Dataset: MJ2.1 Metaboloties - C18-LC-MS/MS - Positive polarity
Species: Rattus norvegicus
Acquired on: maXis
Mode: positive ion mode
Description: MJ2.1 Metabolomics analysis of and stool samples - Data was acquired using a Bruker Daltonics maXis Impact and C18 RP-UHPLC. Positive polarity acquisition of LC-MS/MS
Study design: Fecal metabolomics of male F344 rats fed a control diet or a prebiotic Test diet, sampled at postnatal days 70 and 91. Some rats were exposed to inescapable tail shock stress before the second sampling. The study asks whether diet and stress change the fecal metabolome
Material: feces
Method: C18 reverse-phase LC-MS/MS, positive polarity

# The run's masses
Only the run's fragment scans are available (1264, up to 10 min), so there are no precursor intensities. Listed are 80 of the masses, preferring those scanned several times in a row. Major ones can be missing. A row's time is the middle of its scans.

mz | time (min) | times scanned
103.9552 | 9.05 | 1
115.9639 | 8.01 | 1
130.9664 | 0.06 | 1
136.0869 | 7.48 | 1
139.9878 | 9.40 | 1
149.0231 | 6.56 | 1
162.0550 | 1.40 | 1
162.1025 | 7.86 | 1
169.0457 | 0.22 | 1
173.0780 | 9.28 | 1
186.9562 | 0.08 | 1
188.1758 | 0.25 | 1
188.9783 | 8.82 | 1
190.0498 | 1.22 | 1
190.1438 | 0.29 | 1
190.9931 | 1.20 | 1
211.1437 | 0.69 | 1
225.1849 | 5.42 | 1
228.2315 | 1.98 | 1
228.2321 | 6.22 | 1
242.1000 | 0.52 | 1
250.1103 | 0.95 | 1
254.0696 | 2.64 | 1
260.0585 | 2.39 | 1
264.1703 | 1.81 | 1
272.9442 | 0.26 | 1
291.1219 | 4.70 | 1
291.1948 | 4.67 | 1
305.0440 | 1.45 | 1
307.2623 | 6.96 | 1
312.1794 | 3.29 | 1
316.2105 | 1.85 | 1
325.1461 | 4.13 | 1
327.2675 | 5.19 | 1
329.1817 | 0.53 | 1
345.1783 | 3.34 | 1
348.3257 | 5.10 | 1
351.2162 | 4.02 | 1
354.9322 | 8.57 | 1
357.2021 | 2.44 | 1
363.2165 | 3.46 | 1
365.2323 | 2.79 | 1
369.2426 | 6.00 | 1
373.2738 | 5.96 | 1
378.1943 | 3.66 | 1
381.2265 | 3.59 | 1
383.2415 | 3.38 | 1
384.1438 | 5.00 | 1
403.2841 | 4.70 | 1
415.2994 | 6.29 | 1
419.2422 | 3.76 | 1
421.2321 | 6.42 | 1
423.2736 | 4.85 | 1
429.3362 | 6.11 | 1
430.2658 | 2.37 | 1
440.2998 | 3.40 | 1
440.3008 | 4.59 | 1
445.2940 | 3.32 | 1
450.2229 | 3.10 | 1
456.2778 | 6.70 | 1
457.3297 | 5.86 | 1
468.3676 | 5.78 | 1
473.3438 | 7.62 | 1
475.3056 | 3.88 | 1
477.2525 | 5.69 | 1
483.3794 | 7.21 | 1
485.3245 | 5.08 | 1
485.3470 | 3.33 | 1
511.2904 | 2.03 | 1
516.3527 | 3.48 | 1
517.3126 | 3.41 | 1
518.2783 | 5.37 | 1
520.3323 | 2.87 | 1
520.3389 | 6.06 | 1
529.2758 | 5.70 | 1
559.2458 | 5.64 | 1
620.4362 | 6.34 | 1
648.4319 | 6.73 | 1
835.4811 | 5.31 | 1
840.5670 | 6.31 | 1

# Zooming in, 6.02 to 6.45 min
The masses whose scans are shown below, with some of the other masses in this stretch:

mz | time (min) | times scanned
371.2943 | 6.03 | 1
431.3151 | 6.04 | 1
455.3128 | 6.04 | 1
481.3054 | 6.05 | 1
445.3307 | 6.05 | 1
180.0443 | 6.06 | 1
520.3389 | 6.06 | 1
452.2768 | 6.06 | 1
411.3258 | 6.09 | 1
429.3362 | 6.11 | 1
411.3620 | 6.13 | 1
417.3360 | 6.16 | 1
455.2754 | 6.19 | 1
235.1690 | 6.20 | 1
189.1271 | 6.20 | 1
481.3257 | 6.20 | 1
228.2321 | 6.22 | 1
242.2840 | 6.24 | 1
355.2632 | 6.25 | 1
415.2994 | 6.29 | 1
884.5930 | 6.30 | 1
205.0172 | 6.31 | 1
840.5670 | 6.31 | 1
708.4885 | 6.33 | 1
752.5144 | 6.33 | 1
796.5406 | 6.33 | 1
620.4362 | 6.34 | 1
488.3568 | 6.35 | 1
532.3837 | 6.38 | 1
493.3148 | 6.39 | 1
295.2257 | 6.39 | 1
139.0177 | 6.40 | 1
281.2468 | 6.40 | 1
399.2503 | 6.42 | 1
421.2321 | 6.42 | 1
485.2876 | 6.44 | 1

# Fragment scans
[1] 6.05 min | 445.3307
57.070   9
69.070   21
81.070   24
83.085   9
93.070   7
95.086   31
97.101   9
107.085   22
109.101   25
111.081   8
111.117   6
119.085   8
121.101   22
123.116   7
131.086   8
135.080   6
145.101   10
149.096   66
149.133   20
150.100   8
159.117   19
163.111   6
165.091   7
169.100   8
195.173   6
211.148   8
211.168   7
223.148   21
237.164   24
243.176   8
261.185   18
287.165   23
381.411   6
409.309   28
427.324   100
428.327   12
Ion formula C28H45O4+; adduct and structure open.
Peak assignments:
  m/z 57.070 C4H9+
  m/z 69.070 C5H9+
  m/z 81.070 C6H9+
  m/z 83.085 C6H11+
  m/z 93.070 C7H9+
  m/z 95.086 C7H11+
  m/z 97.101 C7H13+
  m/z 107.085 C8H11+
  m/z 109.101 C8H13+
  m/z 111.081 C7H11O+
  m/z 111.117 C8H15+
  m/z 119.085 C9H11+
  m/z 121.101 C9H13+
  m/z 123.116 C9H15+
  m/z 131.086 C10H11+
  m/z 135.080 C9H11O+
  m/z 145.101 C11H13+
  m/z 149.096 C10H13O+
  m/z 149.133 C11H17+
  m/z 159.117 C12H15+
  m/z 163.111 C11H15O+
  m/z 165.091 C10H13O2+
  m/z 169.100 C13H13+
  m/z 211.148 C16H19+
  m/z 211.168 C13H23O2+
  m/z 223.148 C17H19+
  m/z 237.164 C18H21+
  m/z 261.185 C17H25O2+
  m/z 287.165 C18H23O3+
  m/z 409.309 C28H41O2+ loss of 2 H2O

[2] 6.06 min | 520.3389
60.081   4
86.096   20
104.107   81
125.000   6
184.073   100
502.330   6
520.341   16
Level 3: LPC 18:2 | C26H50NO7P | [M+H]+. Double-bond position and branching are not determined.
Peak assignments:
  m/z 86.096 C5H12N+
  m/z 104.107 C5H14NO+
  m/z 125.000 C2H6O4P+
  m/z 184.073 C5H15NO4P+
  m/z 502.330 C26H49NO6P+ loss of H2O
  m/z 520.341 precursor

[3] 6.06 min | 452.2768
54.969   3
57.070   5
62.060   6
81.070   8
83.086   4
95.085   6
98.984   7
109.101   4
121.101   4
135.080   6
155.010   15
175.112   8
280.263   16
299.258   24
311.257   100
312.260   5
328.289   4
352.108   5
LPE 16:1, C21H42NO7P, [M+H]+; lysophosphatidylethanolamine by its class-specific fragments. The chain is known only by its carbons and double bonds.
Peak assignments:
  m/z 57.070 C4H9+
  m/z 62.060 C2H8NO+
  m/z 81.070 C6H9+
  m/z 83.086 C6H11+
  m/z 95.085 C7H11+
  m/z 98.984 H4O4P+
  m/z 121.101 C9H13+
  m/z 135.080 C9H11O+
  m/z 155.010 C3H8O5P+
  m/z 175.112 C12H15O+
  m/z 280.263 C18H34NO+
  m/z 299.258 C18H35O3+
  m/z 311.257 C19H35O3+

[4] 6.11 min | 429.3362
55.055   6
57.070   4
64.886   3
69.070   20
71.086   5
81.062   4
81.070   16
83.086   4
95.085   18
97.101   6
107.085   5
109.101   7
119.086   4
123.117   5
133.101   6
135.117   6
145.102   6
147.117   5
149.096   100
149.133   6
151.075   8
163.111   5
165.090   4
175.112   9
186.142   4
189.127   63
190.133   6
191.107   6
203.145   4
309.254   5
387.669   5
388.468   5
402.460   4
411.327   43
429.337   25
Ion formula C28H45O3+; adduct and structure open.
Peak assignments:
  m/z 55.055 C4H7+
  m/z 57.070 C4H9+
  m/z 69.070 C5H9+
  m/z 71.086 C5H11+
  m/z 81.070 C6H9+
  m/z 95.085 C7H11+
  m/z 97.101 C7H13+
  m/z 107.085 C8H11+
  m/z 109.101 C8H13+
  m/z 119.086 C9H11+
  m/z 123.117 C9H15+
  m/z 133.101 C10H13+
  m/z 135.117 C10H15+
  m/z 145.102 C11H13+
  m/z 147.117 C11H15+
  m/z 149.096 C10H13O+
  m/z 149.133 C11H17+
  m/z 151.075 C9H11O2+
  m/z 163.111 C11H15O+
  m/z 165.090 C10H13O2+
  m/z 175.112 C12H15O+
  m/z 189.127 C13H17O+
  m/z 191.107 C12H15O2+
  m/z 411.327 C28H43O2+ loss of H2O
  m/z 429.337 precursor

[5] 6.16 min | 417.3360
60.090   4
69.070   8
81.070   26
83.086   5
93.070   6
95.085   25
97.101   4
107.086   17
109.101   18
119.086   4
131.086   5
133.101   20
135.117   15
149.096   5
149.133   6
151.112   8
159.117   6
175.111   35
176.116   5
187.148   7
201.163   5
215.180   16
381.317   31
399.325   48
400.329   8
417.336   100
Likely formula C27H44O3 ([M+H]+, ion C27H45O3+). Class: Steroids and steroid derivatives.
Chance of each structure for C27H44O3 [M+H]+:
  11% 3beta,26-dihydroxycholest-5-en-7-one, CC(CO)CCCC(C)C1CCC2C3C(=O)C=C4CC(O)CCC4(C)C3CCC12C
  4% 7-keto-25-hydroxycholesterol, CC(CCCC(C)(C)O)C1CCC2C3C(=O)C=C4CC(O)CCC4(C)C3CCC12C
  3% CC(CCC(C)(C)O)C1CCC2C3C(=O)C=C4CC(C)(O)CCC4(C)C3CCC12C
  82% not listed
Peak assignments:
  m/z 69.070 C5H9+
  m/z 81.070 C6H9+
  m/z 83.086 C6H11+
  m/z 93.070 C7H9+
  m/z 95.085 C7H11+
  m/z 97.101 C7H13+
  m/z 107.086 C8H11+
  m/z 109.101 C8H13+
  m/z 119.086 C9H11+
  m/z 131.086 C10H11+
  m/z 133.101 C10H13+
  m/z 135.117 C10H15+
  m/z 149.096 C10H13O+
  m/z 149.133 C11H17+
  m/z 151.112 C10H15O+
  m/z 159.117 C12H15+
  m/z 175.111 C12H15O+
  m/z 187.148 C14H19+
  m/z 201.163 C15H21+
  m/z 215.180 C16H23+
  m/z 381.317 C27H41O+ loss of 2 H2O
  m/z 399.325 C27H43O2+ loss of H2O
  m/z 417.336 precursor

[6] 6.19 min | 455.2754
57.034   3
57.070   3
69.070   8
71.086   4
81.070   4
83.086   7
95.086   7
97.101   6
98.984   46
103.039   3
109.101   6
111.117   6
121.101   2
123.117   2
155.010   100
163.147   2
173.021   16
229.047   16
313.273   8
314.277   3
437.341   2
Likely formula C21H43O8P ([M+H]+, ion C21H44O8P+). Class: Glycerophospholipids.
Peak assignments:
  m/z 69.070 C5H9+
  m/z 83.086 C6H11+
  m/z 95.086 C7H11+
  m/z 97.101 C7H13+
  m/z 98.984 H4O4P+
  m/z 109.101 C8H13+
  m/z 111.117 C8H15+
  m/z 155.010 C3H8O5P+
  m/z 173.021 C3H10O6P+
  m/z 229.047 C6H14O7P+
  m/z 313.273 C19H37O3+

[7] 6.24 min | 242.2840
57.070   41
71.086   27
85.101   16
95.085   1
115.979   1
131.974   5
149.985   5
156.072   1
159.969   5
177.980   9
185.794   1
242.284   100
Ion formula C16H36N+; adduct and structure open.
Peak assignments:
  m/z 57.070 C4H9+
  m/z 71.086 C5H11+
  m/z 85.101 C6H13+
  m/z 242.284 precursor

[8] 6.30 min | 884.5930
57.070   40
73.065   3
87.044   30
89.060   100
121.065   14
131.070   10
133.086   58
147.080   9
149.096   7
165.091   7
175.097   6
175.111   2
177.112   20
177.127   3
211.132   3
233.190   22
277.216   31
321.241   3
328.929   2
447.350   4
Tentatively CC(C)(C)CC(C)(C)c1ccc(OCCOCCOCCOCCOCCOCCOCCOCCOCCOCCOCCOCCOCCOCCOCCO)cc1 (C44H82O16, [M+NH4]+).
Chance of each structure for C44H82O16 [M+NH4]+:
  64% CC(C)(C)CC(C)(C)c1ccc(OCCOCCOCCOCCOCCOCCOCCOCCOCCOCCOCCOCCOCCOCCOCCO)cc1
  36% not listed
Peak assignments:
  m/z 57.070 C4H9+
  m/z 87.044 C4H7O2+
  m/z 89.060 C4H9O2+
  m/z 121.065 C8H9O+
  m/z 131.070 C6H11O3+
  m/z 133.086 C6H13O3+
  m/z 147.080 C10H11O+
  m/z 149.096 C10H13O+
  m/z 165.091 C10H13O2+
  m/z 175.097 C8H15O4+
  m/z 177.112 C8H17O4+
  m/z 233.190 C16H25O+
  m/z 277.216 C18H29O2+

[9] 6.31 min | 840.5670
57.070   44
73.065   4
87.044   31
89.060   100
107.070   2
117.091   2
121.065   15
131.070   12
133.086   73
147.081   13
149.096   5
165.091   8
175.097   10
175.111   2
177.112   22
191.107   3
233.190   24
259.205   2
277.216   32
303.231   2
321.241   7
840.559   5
Likely formula C42H78O15 ([M+NH4]+, ion C42H82NO15+).
Peak assignments:
  m/z 57.070 C4H9+
  m/z 73.065 C4H9O+
  m/z 87.044 C4H7O2+
  m/z 89.060 C4H9O2+
  m/z 121.065 C8H9O+
  m/z 131.070 C6H11O3+
  m/z 133.086 C6H13O3+
  m/z 147.081 C10H11O+
  m/z 149.096 C10H13O+
  m/z 165.091 C10H13O2+
  m/z 175.097 C8H15O4+
  m/z 177.112 C8H17O4+
  m/z 233.190 C16H25O+
  m/z 277.216 C18H29O2+
  m/z 321.241 C20H33O3+
  m/z 840.559 precursor

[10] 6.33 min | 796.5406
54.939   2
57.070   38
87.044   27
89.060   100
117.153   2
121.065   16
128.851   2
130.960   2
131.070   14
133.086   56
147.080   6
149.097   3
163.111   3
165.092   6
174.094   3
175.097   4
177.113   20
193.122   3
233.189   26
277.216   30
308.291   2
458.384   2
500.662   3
Likely formula C40H74O14 ([M+NH4]+, ion C40H78NO14+).
Chance of each structure for C40H74O14 [M+NH4]+:
  48% Triton X-100.13, CC(C)(C)CC(C)(C)c1ccc(OCCOCCOCCOCCOCCOCCOCCOCCOCCOCCOCCOCCOCCO)cc1
  15% CCCCCCCCc1ccc(OCCOCCOCCOCCOCCOCCOCCOCCOCCOCCOCCOCCOCCO)cc1
  37% not listed
Peak assignments:
  m/z 57.070 C4H9+
  m/z 87.044 C4H7O2+
  m/z 89.060 C4H9O2+
  m/z 121.065 C8H9O+
  m/z 131.070 C6H11O3+
  m/z 133.086 C6H13O3+
  m/z 147.080 C10H11O+
  m/z 165.092 C10H13O2+
  m/z 175.097 C8H15O4+
  m/z 177.113 C8H17O4+
  m/z 233.189 C16H25O+
  m/z 277.216 C18H29O2+

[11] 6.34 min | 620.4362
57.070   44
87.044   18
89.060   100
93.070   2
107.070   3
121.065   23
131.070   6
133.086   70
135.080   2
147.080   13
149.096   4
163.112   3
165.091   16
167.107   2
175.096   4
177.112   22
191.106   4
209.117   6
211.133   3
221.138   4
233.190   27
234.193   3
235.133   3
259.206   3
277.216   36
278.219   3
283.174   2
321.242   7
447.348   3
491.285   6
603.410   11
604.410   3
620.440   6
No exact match. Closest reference: Nonoxynol-9, CCCCCCCCCc1ccc(OCCOCCOCCOCCOCCOCCOCCOCCOCCO)cc1 ([M+NH4]+ 634.4525), shifted by -14.0157 (-CH2). 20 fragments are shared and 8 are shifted. So [M+NH4]+ of C32H58O10. Likely change: one CH2 fewer (demethylated form or lower homolog).
Peak assignments:
  m/z 57.070 C4H9+
  m/z 87.044 C4H7O2+
  m/z 89.060 C4H9O2+
  m/z 93.070 C7H9+
  m/z 107.070 C4H11O3+
  m/z 121.065 C8H9O+
  m/z 131.070 C6H11O3+
  m/z 133.086 C6H13O3+
  m/z 135.080 C9H11O+
  m/z 147.080 C10H11O+
  m/z 149.096 C10H13O+
  m/z 163.112 C11H15O+
  m/z 165.091 C10H13O2+
  m/z 175.096 C8H15O4+
  m/z 177.112 C8H17O4+
  m/z 191.106 C12H15O2+
  m/z 209.117 C12H17O3+
  m/z 211.133 C12H19O3+
  m/z 221.138 C10H21O5+
  m/z 233.190 C16H25O+
  m/z 259.206 C18H27O+
  m/z 277.216 C18H29O2+
  m/z 321.242 C20H33O3+
  m/z 491.285 C24H43O10+
  m/z 603.410 C32H59O10+ loss of NH3
  m/z 620.440 precursor

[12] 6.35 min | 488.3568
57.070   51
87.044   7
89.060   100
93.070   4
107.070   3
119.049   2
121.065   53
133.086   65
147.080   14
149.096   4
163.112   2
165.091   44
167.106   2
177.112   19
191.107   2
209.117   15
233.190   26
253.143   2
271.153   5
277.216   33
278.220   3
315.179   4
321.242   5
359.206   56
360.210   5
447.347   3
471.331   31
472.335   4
Likely CC(C)(C)CC(C)(C)c1ccc(OCCOCCOCCOCCOCCOCCO)cc1 (C26H46O7, [M+NH4]+). Class: Benzene and substituted derivatives.
Chance of each structure for C26H46O7 [M+NH4]+:
  78% CC(C)(C)CC(C)(C)c1ccc(OCCOCCOCCOCCOCCOCCO)cc1
  22% not listed
Peak assignments:
  m/z 57.070 C4H9+
  m/z 87.044 C4H7O2+
  m/z 93.070 C7H9+
  m/z 121.065 C8H9O+
  m/z 147.080 C10H11O+
  m/z 149.096 C10H13O+
  m/z 165.091 C10H13O2+
  m/z 209.117 C12H17O3+
  m/z 233.190 C16H25O+
  m/z 271.153 C14H23O5+
  m/z 359.206 C18H31O7+
  m/z 471.331 C26H47O7+ loss of NH3

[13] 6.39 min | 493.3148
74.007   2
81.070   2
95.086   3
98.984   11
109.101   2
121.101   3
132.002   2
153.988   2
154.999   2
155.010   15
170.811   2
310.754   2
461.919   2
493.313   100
Tentatively CC(C)(C)CC(C)(C)c1ccc(OCCOCCOCCOCCOCCOCCO)cc1 (C26H46O7, [M+Na]+). This ion alone may not settle the call.
Peak assignments:
  m/z 81.070 C6H9+
  m/z 95.086 C7H11+
  m/z 109.101 C8H13+
  m/z 121.101 C9H13+
  m/z 493.313 precursor

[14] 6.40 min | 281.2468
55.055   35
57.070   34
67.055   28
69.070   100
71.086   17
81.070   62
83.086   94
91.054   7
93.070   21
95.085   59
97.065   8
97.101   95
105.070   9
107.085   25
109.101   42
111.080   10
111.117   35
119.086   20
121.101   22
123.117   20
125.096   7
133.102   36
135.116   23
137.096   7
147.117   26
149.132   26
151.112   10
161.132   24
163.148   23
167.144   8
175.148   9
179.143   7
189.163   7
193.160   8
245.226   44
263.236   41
Ion formula C18H33O2+; adduct and structure open. Class: Fatty Acyls.
Peak assignments:
  m/z 55.055 C4H7+
  m/z 57.070 C4H9+
  m/z 67.055 C5H7+
  m/z 69.070 C5H9+
  m/z 71.086 C5H11+
  m/z 81.070 C6H9+
  m/z 83.086 C6H11+
  m/z 91.054 C7H7+
  m/z 93.070 C7H9+
  m/z 95.085 C7H11+
  m/z 97.065 C6H9O+
  m/z 97.101 C7H13+
  m/z 105.070 C8H9+
  m/z 107.085 C8H11+
  m/z 109.101 C8H13+
  m/z 111.080 C7H11O+
  m/z 111.117 C8H15+
  m/z 119.086 C9H11+
  m/z 121.101 C9H13+
  m/z 123.117 C9H15+
  m/z 125.096 C8H13O+
  m/z 133.102 C10H13+
  m/z 135.116 C10H15+
  m/z 137.096 C9H13O+
  m/z 147.117 C11H15+
  m/z 149.132 C11H17+
  m/z 151.112 C10H15O+
  m/z 163.148 C12H19+
  m/z 179.143 C12H19O+
  m/z 245.226 C18H29+ loss of 2 H2O
  m/z 263.236 C18H31O+ loss of H2O

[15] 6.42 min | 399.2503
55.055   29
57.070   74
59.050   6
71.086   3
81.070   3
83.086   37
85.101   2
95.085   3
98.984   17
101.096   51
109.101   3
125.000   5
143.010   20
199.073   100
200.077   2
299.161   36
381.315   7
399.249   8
Best structure, with high confidence: Tri(butoxyethyl)phosphate, CCCCOCCOP(=O)(OCCOCCCC)OCCOCCCC (C18H39O7P, [M+H]+). Class: Organic phosphoric acids and derivatives.
Chance of each structure for C18H39O7P [M+H]+:
  97% Tri(butoxyethyl)phosphate, CCCCOCCOP(=O)(OCCOCCCC)OCCOCCCC
  3% not listed
Peak assignments:
  m/z 55.055 C4H7+
  m/z 57.070 C4H9+
  m/z 59.050 C3H7O+
  m/z 83.086 C6H11+
  m/z 98.984 H4O4P+
  m/z 101.096 C6H13O+
  m/z 125.000 C2H6O4P+
  m/z 143.010 C2H8O5P+
  m/z 199.073 C6H16O5P+
  m/z 299.161 C12H28O6P+
  m/z 399.249 precursor

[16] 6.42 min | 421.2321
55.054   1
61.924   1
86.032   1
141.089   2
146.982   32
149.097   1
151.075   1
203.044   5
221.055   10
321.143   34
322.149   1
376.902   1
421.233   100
Comes out with scan 15, and the two masses fit one molecule, C18H39O7P, as [M+H]+ there and [M+Na]+ here. That would make the ion C18H39NaO7P+.
Chance of each structure for C18H39O7P [M+Na]+:
  17% Tri(butoxyethyl)phosphate, CCCCOCCOP(=O)(OCCOCCCC)OCCOCCCC
  83% not listed
Peak assignments:
  m/z 141.089 C6H14NaO2+
  m/z 146.982 C2H5NaO4P+
  m/z 203.044 C6H13NaO4P+
  m/z 221.055 C6H15NaO5P+
  m/z 321.143 C12H27NaO6P+
  m/z 421.233 precursor

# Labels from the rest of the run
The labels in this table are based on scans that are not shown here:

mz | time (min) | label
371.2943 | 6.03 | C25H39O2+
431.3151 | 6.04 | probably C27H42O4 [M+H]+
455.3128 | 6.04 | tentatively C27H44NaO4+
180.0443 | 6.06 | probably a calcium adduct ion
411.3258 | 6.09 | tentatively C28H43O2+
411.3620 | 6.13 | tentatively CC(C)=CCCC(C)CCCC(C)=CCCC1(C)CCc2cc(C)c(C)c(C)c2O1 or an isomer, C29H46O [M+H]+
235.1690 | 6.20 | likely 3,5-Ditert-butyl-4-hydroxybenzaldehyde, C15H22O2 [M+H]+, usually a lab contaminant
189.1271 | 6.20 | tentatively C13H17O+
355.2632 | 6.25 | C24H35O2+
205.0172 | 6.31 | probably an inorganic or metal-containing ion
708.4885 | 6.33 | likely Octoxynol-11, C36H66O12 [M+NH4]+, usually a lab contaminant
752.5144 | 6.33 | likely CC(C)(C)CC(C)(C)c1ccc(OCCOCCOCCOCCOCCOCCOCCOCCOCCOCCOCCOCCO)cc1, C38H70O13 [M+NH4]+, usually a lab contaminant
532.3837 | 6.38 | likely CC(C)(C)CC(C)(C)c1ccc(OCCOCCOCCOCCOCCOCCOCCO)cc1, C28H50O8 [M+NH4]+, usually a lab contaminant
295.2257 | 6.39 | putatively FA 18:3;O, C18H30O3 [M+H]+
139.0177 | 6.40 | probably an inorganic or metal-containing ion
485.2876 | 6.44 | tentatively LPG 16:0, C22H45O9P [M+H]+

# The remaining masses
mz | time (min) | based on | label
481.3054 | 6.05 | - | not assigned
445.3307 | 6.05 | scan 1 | C28H45O4+
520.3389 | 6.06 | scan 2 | LPC 18:2, C26H50NO7P [M+H]+
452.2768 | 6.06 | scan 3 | LPE 16:1, C21H42NO7P [M+H]+
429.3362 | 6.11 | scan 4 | C28H45O3+
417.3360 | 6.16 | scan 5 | probably C27H44O3 [M+H]+
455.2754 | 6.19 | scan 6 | probably C21H43O8P [M+H]+
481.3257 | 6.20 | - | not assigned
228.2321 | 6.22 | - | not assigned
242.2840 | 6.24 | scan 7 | C16H36N+
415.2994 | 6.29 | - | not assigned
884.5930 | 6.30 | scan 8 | tentatively CC(C)(C)CC(C)(C)c1ccc(OCCOCCOCCOCCOCCOCCOCCOCCOCCOCCOCCOCCOCCOCCOCCO)cc1, C44H82O16 [M+NH4]+, usually a lab contaminant
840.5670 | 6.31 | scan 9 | probably C42H78O15 [M+NH4]+, in a PEG-type series, so probably a contaminant
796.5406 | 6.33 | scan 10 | probably C40H74O14 [M+NH4]+, in a PEG-type series, so probably a contaminant
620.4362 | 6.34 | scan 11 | probably C32H58O10 [M+NH4]+, in a PEG-type series, so probably a contaminant
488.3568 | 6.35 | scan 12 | likely CC(C)(C)CC(C)(C)c1ccc(OCCOCCOCCOCCOCCOCCO)cc1, C26H46O7 [M+NH4]+, usually a lab contaminant
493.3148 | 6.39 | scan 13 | tentatively CC(C)(C)CC(C)(C)c1ccc(OCCOCCOCCOCCOCCOCCO)cc1, C26H46O7 [M+Na]+, usually a lab contaminant
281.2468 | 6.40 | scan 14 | C18H33O2+
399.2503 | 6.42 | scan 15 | Tri(butoxyethyl)phosphate, C18H39O7P [M+H]+, usually a lab contaminant
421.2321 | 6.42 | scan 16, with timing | probably [M+Na]+ of the molecule that gives 399.2503 (Tri(butoxyethyl)phosphate), usually a lab contaminant

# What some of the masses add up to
- At 6.42 min, 2 masses probably come from one molecule, Tri(butoxyethyl)phosphate (C18H39O7P), usually a lab contaminant: 399.2503 [M+H]+ and 421.2321 [M+Na]+.